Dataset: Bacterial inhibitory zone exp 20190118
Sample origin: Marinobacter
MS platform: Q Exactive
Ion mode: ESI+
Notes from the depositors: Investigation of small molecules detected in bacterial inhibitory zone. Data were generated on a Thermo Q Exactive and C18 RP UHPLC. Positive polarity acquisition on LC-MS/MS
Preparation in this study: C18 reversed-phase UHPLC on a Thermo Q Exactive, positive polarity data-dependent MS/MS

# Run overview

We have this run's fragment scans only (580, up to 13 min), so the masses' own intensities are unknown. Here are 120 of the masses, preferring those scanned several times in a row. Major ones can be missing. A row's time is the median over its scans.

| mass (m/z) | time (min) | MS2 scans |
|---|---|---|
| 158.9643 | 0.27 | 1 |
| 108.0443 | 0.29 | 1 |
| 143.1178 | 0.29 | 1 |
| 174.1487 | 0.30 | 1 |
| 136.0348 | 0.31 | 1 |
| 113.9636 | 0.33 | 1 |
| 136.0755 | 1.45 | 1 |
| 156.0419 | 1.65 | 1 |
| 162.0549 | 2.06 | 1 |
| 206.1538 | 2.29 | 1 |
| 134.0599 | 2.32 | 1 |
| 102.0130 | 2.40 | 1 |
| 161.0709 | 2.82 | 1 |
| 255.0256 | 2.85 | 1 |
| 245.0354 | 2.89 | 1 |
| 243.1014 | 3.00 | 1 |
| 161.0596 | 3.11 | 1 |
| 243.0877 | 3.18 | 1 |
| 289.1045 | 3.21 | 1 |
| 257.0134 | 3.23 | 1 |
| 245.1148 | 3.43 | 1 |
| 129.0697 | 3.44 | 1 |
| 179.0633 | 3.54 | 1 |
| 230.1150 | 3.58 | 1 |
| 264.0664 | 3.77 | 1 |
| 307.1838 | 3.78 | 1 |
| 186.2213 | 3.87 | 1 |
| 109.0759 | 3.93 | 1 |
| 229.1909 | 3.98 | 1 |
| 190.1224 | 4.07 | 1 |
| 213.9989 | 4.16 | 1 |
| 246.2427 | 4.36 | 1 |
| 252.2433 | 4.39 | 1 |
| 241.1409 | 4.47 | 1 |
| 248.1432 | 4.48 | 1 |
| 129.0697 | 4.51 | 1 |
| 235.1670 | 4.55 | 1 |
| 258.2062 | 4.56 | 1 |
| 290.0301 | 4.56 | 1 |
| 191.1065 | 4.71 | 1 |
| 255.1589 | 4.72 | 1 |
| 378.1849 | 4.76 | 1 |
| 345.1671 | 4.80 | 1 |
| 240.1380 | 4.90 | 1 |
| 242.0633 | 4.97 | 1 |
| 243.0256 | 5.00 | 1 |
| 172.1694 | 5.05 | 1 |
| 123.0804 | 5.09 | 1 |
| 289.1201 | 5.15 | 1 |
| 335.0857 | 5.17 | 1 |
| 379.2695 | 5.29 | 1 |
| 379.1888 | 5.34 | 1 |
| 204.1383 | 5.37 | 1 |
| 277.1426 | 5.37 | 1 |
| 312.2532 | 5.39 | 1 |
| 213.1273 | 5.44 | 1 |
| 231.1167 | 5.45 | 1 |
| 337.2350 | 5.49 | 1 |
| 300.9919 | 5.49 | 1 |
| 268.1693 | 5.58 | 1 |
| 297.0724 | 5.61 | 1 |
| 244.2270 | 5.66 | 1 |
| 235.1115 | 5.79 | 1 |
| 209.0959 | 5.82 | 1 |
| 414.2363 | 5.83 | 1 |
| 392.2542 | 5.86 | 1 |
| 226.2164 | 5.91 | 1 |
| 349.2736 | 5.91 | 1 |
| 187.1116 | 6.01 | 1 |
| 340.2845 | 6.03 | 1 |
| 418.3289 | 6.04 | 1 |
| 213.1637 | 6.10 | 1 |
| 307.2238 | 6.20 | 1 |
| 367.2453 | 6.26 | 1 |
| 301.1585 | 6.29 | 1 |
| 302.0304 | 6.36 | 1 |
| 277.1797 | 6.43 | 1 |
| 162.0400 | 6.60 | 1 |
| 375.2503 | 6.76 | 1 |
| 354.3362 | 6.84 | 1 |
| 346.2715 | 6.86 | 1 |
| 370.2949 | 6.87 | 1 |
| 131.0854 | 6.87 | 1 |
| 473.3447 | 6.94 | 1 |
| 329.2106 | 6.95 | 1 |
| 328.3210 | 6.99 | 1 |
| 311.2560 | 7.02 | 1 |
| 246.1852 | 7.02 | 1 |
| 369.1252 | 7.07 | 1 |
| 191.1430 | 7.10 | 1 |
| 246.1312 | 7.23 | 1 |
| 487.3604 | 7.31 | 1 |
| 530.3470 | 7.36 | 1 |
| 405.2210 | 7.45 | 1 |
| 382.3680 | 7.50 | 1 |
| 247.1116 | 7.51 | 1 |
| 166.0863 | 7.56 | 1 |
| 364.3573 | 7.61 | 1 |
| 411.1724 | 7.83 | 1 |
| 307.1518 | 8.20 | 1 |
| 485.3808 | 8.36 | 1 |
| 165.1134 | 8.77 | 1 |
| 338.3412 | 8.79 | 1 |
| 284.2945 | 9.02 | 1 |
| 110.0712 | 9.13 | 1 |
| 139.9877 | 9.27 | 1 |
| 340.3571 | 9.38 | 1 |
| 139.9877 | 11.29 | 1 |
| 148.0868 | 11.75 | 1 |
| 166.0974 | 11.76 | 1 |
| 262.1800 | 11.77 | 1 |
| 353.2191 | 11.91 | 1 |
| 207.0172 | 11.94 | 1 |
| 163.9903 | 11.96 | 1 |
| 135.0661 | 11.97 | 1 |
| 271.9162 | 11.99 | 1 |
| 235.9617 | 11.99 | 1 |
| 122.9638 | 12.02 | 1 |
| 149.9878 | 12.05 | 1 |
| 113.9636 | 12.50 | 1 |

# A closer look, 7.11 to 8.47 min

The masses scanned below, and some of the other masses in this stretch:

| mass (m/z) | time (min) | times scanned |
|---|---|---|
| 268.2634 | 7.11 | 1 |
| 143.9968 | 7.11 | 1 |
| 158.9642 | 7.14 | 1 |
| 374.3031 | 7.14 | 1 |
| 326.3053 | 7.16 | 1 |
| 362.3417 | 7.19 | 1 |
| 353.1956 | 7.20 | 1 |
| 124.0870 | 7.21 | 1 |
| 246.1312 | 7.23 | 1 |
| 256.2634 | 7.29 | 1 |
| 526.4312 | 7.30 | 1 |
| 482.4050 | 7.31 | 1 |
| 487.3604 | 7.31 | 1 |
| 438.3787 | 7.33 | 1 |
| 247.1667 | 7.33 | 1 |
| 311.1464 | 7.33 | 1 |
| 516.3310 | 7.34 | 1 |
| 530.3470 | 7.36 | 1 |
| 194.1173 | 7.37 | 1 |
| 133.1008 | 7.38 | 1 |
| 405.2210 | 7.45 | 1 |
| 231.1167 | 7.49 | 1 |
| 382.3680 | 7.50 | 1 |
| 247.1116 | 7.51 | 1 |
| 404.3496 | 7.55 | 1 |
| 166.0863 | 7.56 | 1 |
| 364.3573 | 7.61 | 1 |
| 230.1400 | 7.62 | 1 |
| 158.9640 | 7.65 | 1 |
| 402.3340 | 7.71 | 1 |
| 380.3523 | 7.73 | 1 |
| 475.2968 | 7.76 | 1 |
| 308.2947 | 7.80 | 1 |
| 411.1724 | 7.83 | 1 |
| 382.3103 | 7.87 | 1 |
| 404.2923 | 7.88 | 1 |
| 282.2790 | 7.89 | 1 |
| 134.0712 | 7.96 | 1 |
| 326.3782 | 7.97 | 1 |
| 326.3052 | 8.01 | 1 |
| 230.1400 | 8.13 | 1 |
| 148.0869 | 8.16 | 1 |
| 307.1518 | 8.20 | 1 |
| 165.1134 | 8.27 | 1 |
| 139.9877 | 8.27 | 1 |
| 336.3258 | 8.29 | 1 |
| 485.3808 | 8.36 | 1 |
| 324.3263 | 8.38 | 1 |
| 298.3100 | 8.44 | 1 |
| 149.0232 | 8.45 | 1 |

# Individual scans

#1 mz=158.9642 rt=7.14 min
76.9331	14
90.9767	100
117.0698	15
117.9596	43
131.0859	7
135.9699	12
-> Likely salt cluster ion.

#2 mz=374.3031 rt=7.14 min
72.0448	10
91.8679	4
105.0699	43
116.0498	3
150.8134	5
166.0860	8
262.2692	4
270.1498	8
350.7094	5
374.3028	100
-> Best ion formula, uncertain: C22H41NNaO2+. This ion alone may not settle the call.
Peaks: 72.0448: C3H6NO+; 105.0699: C8H9+; 374.3028: precursor

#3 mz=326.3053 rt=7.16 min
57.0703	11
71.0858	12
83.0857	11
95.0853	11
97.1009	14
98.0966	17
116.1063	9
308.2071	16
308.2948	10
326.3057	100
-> Likely formula C20H39NO2 ([M+H]+, ion C20H40NO2+).
Peaks: 57.0703: C4H9+; 71.0858: C5H11+; 83.0857: C6H11+; 95.0853: C7H11+; 97.1009: C7H13+; 98.0966: C6H12N+; 116.1063: C6H14NO+; 308.2948: C20H38NO+ (H2O lost); 326.3057: precursor

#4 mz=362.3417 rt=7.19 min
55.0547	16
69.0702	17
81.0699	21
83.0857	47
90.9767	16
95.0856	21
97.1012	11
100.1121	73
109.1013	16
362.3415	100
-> Composition C24H44NO+; not identified further.
Peaks: 55.0547: C4H7+; 69.0702: C5H9+; 81.0699: C6H9+; 83.0857: C6H11+; 95.0856: C7H11+; 97.1012: C7H13+; 100.1121: C6H14N+; 109.1013: C8H13+; 362.3415: precursor

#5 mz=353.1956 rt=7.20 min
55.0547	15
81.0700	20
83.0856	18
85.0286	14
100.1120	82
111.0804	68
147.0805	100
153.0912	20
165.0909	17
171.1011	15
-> Likely formula C19H28O6 ([M+H]+, ion C19H29O6+).
Peaks: 55.0547: C4H7+; 81.0700: C6H9+; 83.0856: C6H11+; 85.0286: C4H5O2+; 111.0804: C7H11O+; 147.0805: C10H11O+; 153.0912: C9H13O2+; 165.0909: C10H13O2+; 171.1011: C9H15O3+

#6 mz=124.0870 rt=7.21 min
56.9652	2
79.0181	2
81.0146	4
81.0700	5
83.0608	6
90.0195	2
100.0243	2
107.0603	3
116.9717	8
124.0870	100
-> Composition C6H10N3+; not identified further.

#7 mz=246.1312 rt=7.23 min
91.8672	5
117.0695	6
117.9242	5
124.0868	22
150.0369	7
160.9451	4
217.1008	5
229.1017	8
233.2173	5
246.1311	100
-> By mass alone: 124.0868 C6H10N3+, 117.0695 C9H9+. No formula scored well. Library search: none.

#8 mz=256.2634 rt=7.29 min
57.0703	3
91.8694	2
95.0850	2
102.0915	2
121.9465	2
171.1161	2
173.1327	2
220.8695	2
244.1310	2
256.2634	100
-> Likely formula C16H33NO ([M+H]+, ion C16H34NO+).

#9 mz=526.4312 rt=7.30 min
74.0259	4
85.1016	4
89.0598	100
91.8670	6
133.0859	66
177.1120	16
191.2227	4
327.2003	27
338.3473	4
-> Likely formula C27H56O8 ([M+NH4]+, ion C27H60NO8+).
Possible structures for C27H56O8 [M+NH4]+ (probability): CCCCCCCCCCCCCOCCOCCOCCOCCOCCOCCOCCO, p=19%; CCCCCCCCCCCC(C)OCCOCCOCCOCCOCCOCCOCCO (in silico), p=10%; none of these, p=71%
Peaks: 327.2003: C14H31O8+

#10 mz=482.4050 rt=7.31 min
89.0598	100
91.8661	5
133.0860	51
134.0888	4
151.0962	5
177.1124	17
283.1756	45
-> Likely formula C25H52O7 ([M+NH4]+, ion C25H56NO7+).
Possible structures for C25H52O7 [M+NH4]+ (probability): CCCCCCCCCCCCCOCCOCCOCCOCCOCCOCCO, p=28%; CCCCCCCCCCCC(C)OCCOCCOCCOCCOCCOCCO (in silico), p=6%; none of these, p=66%
Peaks: 151.0962: C6H15O4+; 283.1756: C12H27O7+

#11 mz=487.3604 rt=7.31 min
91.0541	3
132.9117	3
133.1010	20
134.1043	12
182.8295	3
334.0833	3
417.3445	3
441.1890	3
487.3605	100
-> Elutes with scan 10, and the two masses fit one molecule, C25H52O7, as [M+NH4]+ there and [M+Na]+ here. The ion is then C25H52NaO7+.

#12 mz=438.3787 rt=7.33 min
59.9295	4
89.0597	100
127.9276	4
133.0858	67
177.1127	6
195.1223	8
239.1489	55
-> Likely formula C23H48O6 ([M+NH4]+, ion C23H52NO6+).
Possible structures for C23H48O6 [M+NH4]+ (probability): 2-[2-[2-[2-(2-tridecoxyethoxy)ethoxy]ethoxy]ethoxy]ethanol, CCCCCCCCCCCCCOCCOCCOCCOCCOCCO, p=13%; CCCCCCCCCCCC(C)OCCOCCOCCOCCOCCO (in silico), p=8%; CCCCCCCC(CCCCC)OCCOCCOCCOCCOCCO, p=3%; none of these, p=76%
Peaks: 195.1223: C8H19O5+; 239.1489: C10H23O6+

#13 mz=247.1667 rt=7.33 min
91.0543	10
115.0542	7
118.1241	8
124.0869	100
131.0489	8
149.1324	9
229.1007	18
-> The ion at 124.0869 would be the monomer if this is a proton-bound dimer. By mass alone: 149.1324 C11H17+, 124.0869 C6H10N3+. Candidate ion formulas, none certain: C12H19N6+ 0.13. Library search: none.

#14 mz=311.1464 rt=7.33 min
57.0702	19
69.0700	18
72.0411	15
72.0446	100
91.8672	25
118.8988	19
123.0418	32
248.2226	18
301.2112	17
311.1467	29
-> By mass alone: 72.0446 C3H6NO+, 69.0700 C5H9+, 57.0702 C4H9+. No formula scored well. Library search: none.

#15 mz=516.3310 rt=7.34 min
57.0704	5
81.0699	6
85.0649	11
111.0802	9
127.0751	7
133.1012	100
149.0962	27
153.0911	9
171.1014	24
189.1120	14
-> Candidate ion formulas, none certain: C30H46NO6+ 0.66. If C30H46NO6+: fragments: 189.1120 C9H17O4+, 171.1014 C9H15O3+, 153.0911 C9H13O2+, 149.0962 C10H13O+, 133.1012 C10H13+, 127.0751 C7H11O2+, 111.0802 C7H11O+, 85.0649 C5H9O+, 81.0699 C6H9+, 57.0704 C4H9+. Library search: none.

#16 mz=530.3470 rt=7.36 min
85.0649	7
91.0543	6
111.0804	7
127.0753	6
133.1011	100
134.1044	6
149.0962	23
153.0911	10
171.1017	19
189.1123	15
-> Likely formula C31H44O6 ([M+NH4]+, ion C31H48NO6+). Likely class: Benzene and substituted derivatives.
Peaks: 85.0649: C5H9O+; 91.0543: C7H7+; 111.0804: C7H11O+; 127.0753: C7H11O2+; 133.1011: C10H13+; 149.0962: C10H13O+; 153.0911: C9H13O2+; 171.1017: C9H15O3+; 189.1123: C9H17O4+

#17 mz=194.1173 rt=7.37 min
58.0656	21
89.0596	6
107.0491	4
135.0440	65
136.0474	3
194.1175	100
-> [M]+ of C11H16NO2; best candidate, uncertain: (4-carboxyphenyl)methyl-trimethylazanium, C[N+](C)(C)Cc1ccc(C(=O)O)cc1.
Possible structures for C11H16NO2 [M]+ (probability): (4-carboxyphenyl)methyl-trimethylazanium, C[N+](C)(C)Cc1ccc(C(=O)O)cc1, p=57%; (3-carboxyphenyl)methyl-trimethylazanium, C[N+](C)(C)Cc1cccc(C(=O)O)c1, p=6%; none of these, p=37%
Peaks: 58.0656: C3H8N+; 107.0491: C7H7O+ (C4H9NO lost); 135.0440: C8H7O2+ (C3H9N lost); 194.1175: precursor

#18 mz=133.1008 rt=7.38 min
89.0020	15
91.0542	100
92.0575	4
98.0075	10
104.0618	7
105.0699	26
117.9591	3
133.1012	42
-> Composition C10H13+; not identified further.
Peaks: 91.0542: C7H7+ (C3H6 lost); 105.0699: C8H9+ (C2H4 lost); 133.1012: precursor

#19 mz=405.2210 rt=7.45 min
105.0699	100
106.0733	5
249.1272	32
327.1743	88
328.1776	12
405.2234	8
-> Best ion formula, uncertain: C30H29O+.
Peaks: 105.0699: C8H9+; 249.1272: C18H17O+; 327.1743: C24H23O+ (C6H6 lost); 405.2234: precursor

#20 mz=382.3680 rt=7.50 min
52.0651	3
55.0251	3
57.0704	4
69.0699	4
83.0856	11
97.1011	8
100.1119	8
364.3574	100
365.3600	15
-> Likely formula C24H47NO2 ([M+H]+, ion C24H48NO2+).
Possible structures for C24H47NO2 [M+H]+ (probability): N-cyclohexyl-12-hydroxyoctadecanamide, CCCCCCC(O)CCCCCCCCCCC(=O)NC1CCCCC1, p=39%; N-(6-hydroxyhexyl)octadec-9-enamide, CCCCCCCCC=CCCCCCCCC(=O)NCCCCCCO, p=4%; none of these, p=57%
Peaks: 83.0856: C6H11+; 97.1011: C7H13+; 100.1119: C6H14N+; 364.3574: C24H46NO+ (H2O lost)

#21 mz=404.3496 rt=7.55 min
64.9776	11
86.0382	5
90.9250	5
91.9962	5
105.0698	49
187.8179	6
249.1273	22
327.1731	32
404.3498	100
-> Elutes with scan 20, and together they fit one molecule, C24H47NO2, as [M+H]+ there and [M+Na]+ here. So this ion is probably C24H47NNaO2+.

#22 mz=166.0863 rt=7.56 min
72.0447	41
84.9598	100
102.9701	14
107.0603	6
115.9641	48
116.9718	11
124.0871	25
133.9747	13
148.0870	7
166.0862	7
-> Best ion formula, uncertain: C9H12NO2+. Some main peaks are unassigned, so the spectrum may be mixed.

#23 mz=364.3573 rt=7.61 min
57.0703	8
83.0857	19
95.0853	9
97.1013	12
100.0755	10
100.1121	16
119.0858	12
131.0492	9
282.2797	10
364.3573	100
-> Composition C24H46NO+; not identified further.
Peaks: 57.0703: C4H9+; 83.0857: C6H11+; 95.0853: C7H11+; 97.1013: C7H13+; 100.0755: C5H10NO+; 100.1121: C6H14N+; 119.0858: C9H11+; 282.2797: C18H36NO+ (C6H10 lost); 364.3573: precursor

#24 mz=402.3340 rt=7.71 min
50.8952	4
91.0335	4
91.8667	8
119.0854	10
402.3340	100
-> Composition C24H45NNaO2+; not identified further. This ion alone may not settle the call.

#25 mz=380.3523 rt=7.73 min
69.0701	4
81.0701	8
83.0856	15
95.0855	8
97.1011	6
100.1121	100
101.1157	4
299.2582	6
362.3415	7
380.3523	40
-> Likely formula C24H45NO2 ([M+H]+, ion C24H46NO2+).
Peaks: 69.0701: C5H9+; 81.0701: C6H9+; 83.0856: C6H11+; 95.0855: C7H11+; 97.1011: C7H13+; 100.1121: C6H14N+; 362.3415: C24H44NO+ (H2O lost); 380.3523: precursor

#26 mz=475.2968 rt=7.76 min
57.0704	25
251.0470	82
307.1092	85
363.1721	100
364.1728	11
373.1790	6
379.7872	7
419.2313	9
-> [M+H]+ of C28H43O4P; best candidate, uncertain: bis(2,4-ditert-butylphenyl) hydrogen phosphate, CC(C)(C)c1ccc(OP(=O)(O)Oc2ccc(C(C)(C)C)cc2C(C)(C)C)c(C(C)(C)C)c1.
Possible structures for C28H43O4P [M+H]+ (probability): bis(2,4-ditert-butylphenyl) hydrogen phosphate, CC(C)(C)c1ccc(OP(=O)(O)Oc2ccc(C(C)(C)C)cc2C(C)(C)C)c(C(C)(C)C)c1, p=58%; none of these, p=42%
Peaks: 57.0704: C4H9+; 251.0470: C12H12O4P+; 307.1092: C16H20O4P+; 363.1721: C20H28O4P+

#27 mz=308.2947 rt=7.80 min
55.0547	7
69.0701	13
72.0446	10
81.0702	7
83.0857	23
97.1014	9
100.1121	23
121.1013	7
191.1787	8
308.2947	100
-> Composition C20H38NO+; not identified further.
Peaks: 55.0547: C4H7+; 69.0701: C5H9+; 72.0446: C3H6NO+; 81.0702: C6H9+; 83.0857: C6H11+; 97.1014: C7H13+; 100.1121: C6H14N+; 121.1013: C9H13+; 191.1787: C14H23+; 308.2947: precursor

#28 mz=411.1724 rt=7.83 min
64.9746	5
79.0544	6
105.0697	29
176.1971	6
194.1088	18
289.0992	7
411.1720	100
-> Best ion formula, uncertain: C24H28O4P+.
Possible structures for C24H27O4P [M+H]+ (probability): Trixylyl phosphate, Cc1cc(C)cc(OP(=O)(Oc2ccc(C)cc2C)Oc2cccc(C)c2C)c1, p=19%; tris(2,4-dimethylphenyl) phosphate, Cc1ccc(OP(=O)(Oc2ccc(C)cc2C)Oc2ccc(C)cc2C)c(C)c1, p=4%; none of these, p=77%
Peaks: 79.0544: C6H7+; 105.0697: C8H9+; 194.1088: C15H14+•; 289.0992: C16H18O3P+; 411.1720: precursor

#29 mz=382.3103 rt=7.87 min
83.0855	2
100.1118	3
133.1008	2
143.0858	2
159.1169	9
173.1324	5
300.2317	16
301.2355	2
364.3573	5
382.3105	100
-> Composition C26H40NO+; not identified further.
Peaks: 83.0855: C6H11+; 100.1118: C6H14N+; 133.1008: C10H13+; 143.0858: C11H11+; 159.1169: C12H15+; 173.1324: C13H17+; 300.2317: C20H30NO+ (C6H10 lost); 382.3105: precursor

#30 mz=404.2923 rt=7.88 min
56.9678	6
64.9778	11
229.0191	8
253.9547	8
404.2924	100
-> Composition C26H39NNaO+; not identified further. This ion alone may not settle the call.

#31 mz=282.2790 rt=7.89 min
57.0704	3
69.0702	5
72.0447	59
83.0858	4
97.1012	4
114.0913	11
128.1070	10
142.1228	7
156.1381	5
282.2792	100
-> A weak lead: FA 16:1 amide of dimethylamine, C18H35NO, [M+H]+.
Peaks: 57.0704: C4H9+; 69.0702: C5H9+; 72.0447: C3H6NO+; 83.0858: C6H11+; 97.1012: C7H13+; 114.0913: C6H12NO+; 128.1070: C7H14NO+; 142.1228: C8H16NO+; 156.1381: C9H18NO+; 282.2792: precursor

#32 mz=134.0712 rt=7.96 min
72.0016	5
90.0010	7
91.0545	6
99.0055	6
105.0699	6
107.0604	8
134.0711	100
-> Likely formula C7H7N3 ([M+H]+, ion C7H8N3+).

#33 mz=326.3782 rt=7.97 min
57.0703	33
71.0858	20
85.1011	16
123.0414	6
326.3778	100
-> Composition C22H48N+; not identified further.
Peaks: 57.0703: C4H9+; 71.0858: C5H11+; 85.1011: C6H13+; 326.3778: precursor

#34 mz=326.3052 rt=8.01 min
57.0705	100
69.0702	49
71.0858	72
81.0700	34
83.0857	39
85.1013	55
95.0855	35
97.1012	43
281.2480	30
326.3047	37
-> Composition C20H40NO2+; not identified further.
Peaks: 57.0705: C4H9+; 69.0702: C5H9+; 71.0858: C5H11+; 81.0700: C6H9+; 83.0857: C6H11+; 85.1013: C6H13+; 95.0855: C7H11+; 97.1012: C7H13+; 281.2480: C18H33O2+ (C2H7N lost); 326.3047: precursor

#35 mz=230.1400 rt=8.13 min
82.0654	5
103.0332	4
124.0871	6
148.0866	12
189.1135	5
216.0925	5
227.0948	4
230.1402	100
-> Composition C12H16N5+; not identified further.
Peaks: 82.0654: C5H8N+; 124.0871: C6H10N3+; 148.0866: C8H10N3+ (C4H6N2 lost); 189.1135: C10H13N4+ (C2H3N lost); 230.1402: precursor

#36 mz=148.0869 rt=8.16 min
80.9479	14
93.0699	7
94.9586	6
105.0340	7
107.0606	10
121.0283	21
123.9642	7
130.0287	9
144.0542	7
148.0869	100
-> Composition C8H10N3+; not identified further. May be an in-source fragment.

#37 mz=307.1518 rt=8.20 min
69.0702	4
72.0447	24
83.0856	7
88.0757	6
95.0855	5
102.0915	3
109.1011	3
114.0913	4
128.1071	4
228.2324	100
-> By mass alone: 95.0855 C7H11+, 88.0757 C4H10NO+, 83.0856 C6H11+, 72.0447 C3H6NO+. No formula scored well. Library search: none.

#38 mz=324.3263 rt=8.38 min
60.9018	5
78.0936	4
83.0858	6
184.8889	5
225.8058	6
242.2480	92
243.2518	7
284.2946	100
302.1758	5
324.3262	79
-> Likely formula C21H41NO ([M+H]+, ion C21H42NO+). A better scan would help confirm this.
Peaks: 83.0858: C6H11+; 242.2480: C15H32NO+ (C6H10 lost); 284.2946: C18H38NO+ (C3H4 lost); 324.3262: precursor

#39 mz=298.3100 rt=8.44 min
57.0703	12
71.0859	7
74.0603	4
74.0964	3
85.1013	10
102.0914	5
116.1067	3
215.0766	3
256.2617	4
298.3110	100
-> Likely formula C19H39NO ([M+H]+, ion C19H40NO+).
Peaks: 57.0703: C4H9+; 71.0859: C5H11+; 74.0603: C3H8NO+; 74.0964: C4H12N+; 85.1013: C6H13+; 102.0914: C5H12NO+; 116.1067: C6H14NO+; 298.3110: precursor

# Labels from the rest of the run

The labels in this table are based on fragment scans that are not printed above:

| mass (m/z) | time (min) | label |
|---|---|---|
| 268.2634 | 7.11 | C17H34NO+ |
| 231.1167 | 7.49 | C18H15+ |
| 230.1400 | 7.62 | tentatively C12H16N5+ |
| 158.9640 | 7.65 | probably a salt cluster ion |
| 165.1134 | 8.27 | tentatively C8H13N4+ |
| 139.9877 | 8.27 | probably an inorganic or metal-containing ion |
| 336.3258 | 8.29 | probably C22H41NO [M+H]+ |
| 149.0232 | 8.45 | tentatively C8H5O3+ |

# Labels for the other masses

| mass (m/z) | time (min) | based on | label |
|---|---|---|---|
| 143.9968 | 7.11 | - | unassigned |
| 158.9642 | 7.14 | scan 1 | probably a salt cluster ion |
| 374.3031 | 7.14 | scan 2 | tentatively C22H41NNaO2+ |
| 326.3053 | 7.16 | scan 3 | probably C20H39NO2 [M+H]+ |
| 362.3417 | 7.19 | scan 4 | C24H44NO+ |
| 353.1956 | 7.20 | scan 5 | probably C19H28O6 [M+H]+ |
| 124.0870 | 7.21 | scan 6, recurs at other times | probably C6H10N3+ (perhaps background, or a peak's tail) |
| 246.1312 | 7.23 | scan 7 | unassigned |
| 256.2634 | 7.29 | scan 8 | probably C16H33NO [M+H]+ |
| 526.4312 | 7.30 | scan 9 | probably C27H56O8 [M+NH4]+ |
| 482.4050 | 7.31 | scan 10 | probably C25H52O7 [M+NH4]+ |
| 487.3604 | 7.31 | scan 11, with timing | probably [M+Na]+ of the molecule that gives 482.4050 (C25H52O7) |
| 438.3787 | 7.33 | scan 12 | probably C23H48O6 [M+NH4]+ |
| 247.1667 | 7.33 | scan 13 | unassigned |
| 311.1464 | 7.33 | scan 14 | unassigned |
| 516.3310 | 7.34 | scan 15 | unassigned |
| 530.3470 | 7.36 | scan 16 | probably C31H44O6 [M+NH4]+ |
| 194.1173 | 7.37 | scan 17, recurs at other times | tentatively (4-carboxyphenyl)methyl-trimethylazanium, C11H16NO2 [M]+, usually a lab contaminant (perhaps background, or a peak's tail) |
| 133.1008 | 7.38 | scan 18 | C10H13+ |
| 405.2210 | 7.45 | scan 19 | tentatively C30H29O+ |
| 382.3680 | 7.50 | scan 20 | probably C24H47NO2 [M+H]+ |
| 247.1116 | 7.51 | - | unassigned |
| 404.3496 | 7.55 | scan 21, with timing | probably [M+Na]+ of the molecule that gives 382.3680 (C24H47NO2) |
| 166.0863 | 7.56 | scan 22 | tentatively C9H12NO2+ (the spectrum may be mixed) |
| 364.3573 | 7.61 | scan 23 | C24H46NO+ |
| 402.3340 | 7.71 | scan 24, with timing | probably [M+Na]+ of the molecule that gives 380.3523 (C24H45NO2) |
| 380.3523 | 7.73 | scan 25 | probably C24H45NO2 [M+H]+ |
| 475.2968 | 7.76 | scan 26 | tentatively bis(2,4-ditert-butylphenyl) hydrogen phosphate, C28H43O4P [M+H]+, usually a lab contaminant |
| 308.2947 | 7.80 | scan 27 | C20H38NO+ |
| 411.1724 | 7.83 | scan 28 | tentatively C24H28O4P+ |
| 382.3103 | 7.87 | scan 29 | C26H40NO+ |
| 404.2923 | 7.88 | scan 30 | probably C26H39NNaO+ |
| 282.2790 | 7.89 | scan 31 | tentatively FA 16:1 amide of dimethylamine, C18H35NO [M+H]+ |
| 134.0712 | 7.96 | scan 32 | probably C7H7N3 [M+H]+ |
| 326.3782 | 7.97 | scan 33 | C22H48N+ |
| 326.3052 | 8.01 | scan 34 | C20H40NO2+ |
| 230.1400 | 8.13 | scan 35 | C12H16N5+ |
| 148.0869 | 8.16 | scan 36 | probably C8H10N3+ |
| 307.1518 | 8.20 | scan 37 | unassigned |
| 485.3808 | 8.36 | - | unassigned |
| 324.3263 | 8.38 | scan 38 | probably C21H41NO [M+H]+ |
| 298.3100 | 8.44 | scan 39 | probably C19H39NO [M+H]+ |

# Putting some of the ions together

- At 7.31 min, 2 masses probably come from one molecule, C25H52O7: 482.4050 [M+NH4]+ and 487.3604 [M+Na]+.
- At 7.50 min, 2 masses probably come from one molecule, C24H47NO2: 382.3680 [M+H]+ and 404.3496 [M+Na]+.
- At 7.73 min, 2 masses probably come from one molecule, C24H45NO2: 380.3523 [M+H]+ and 402.3340 [M+Na]+.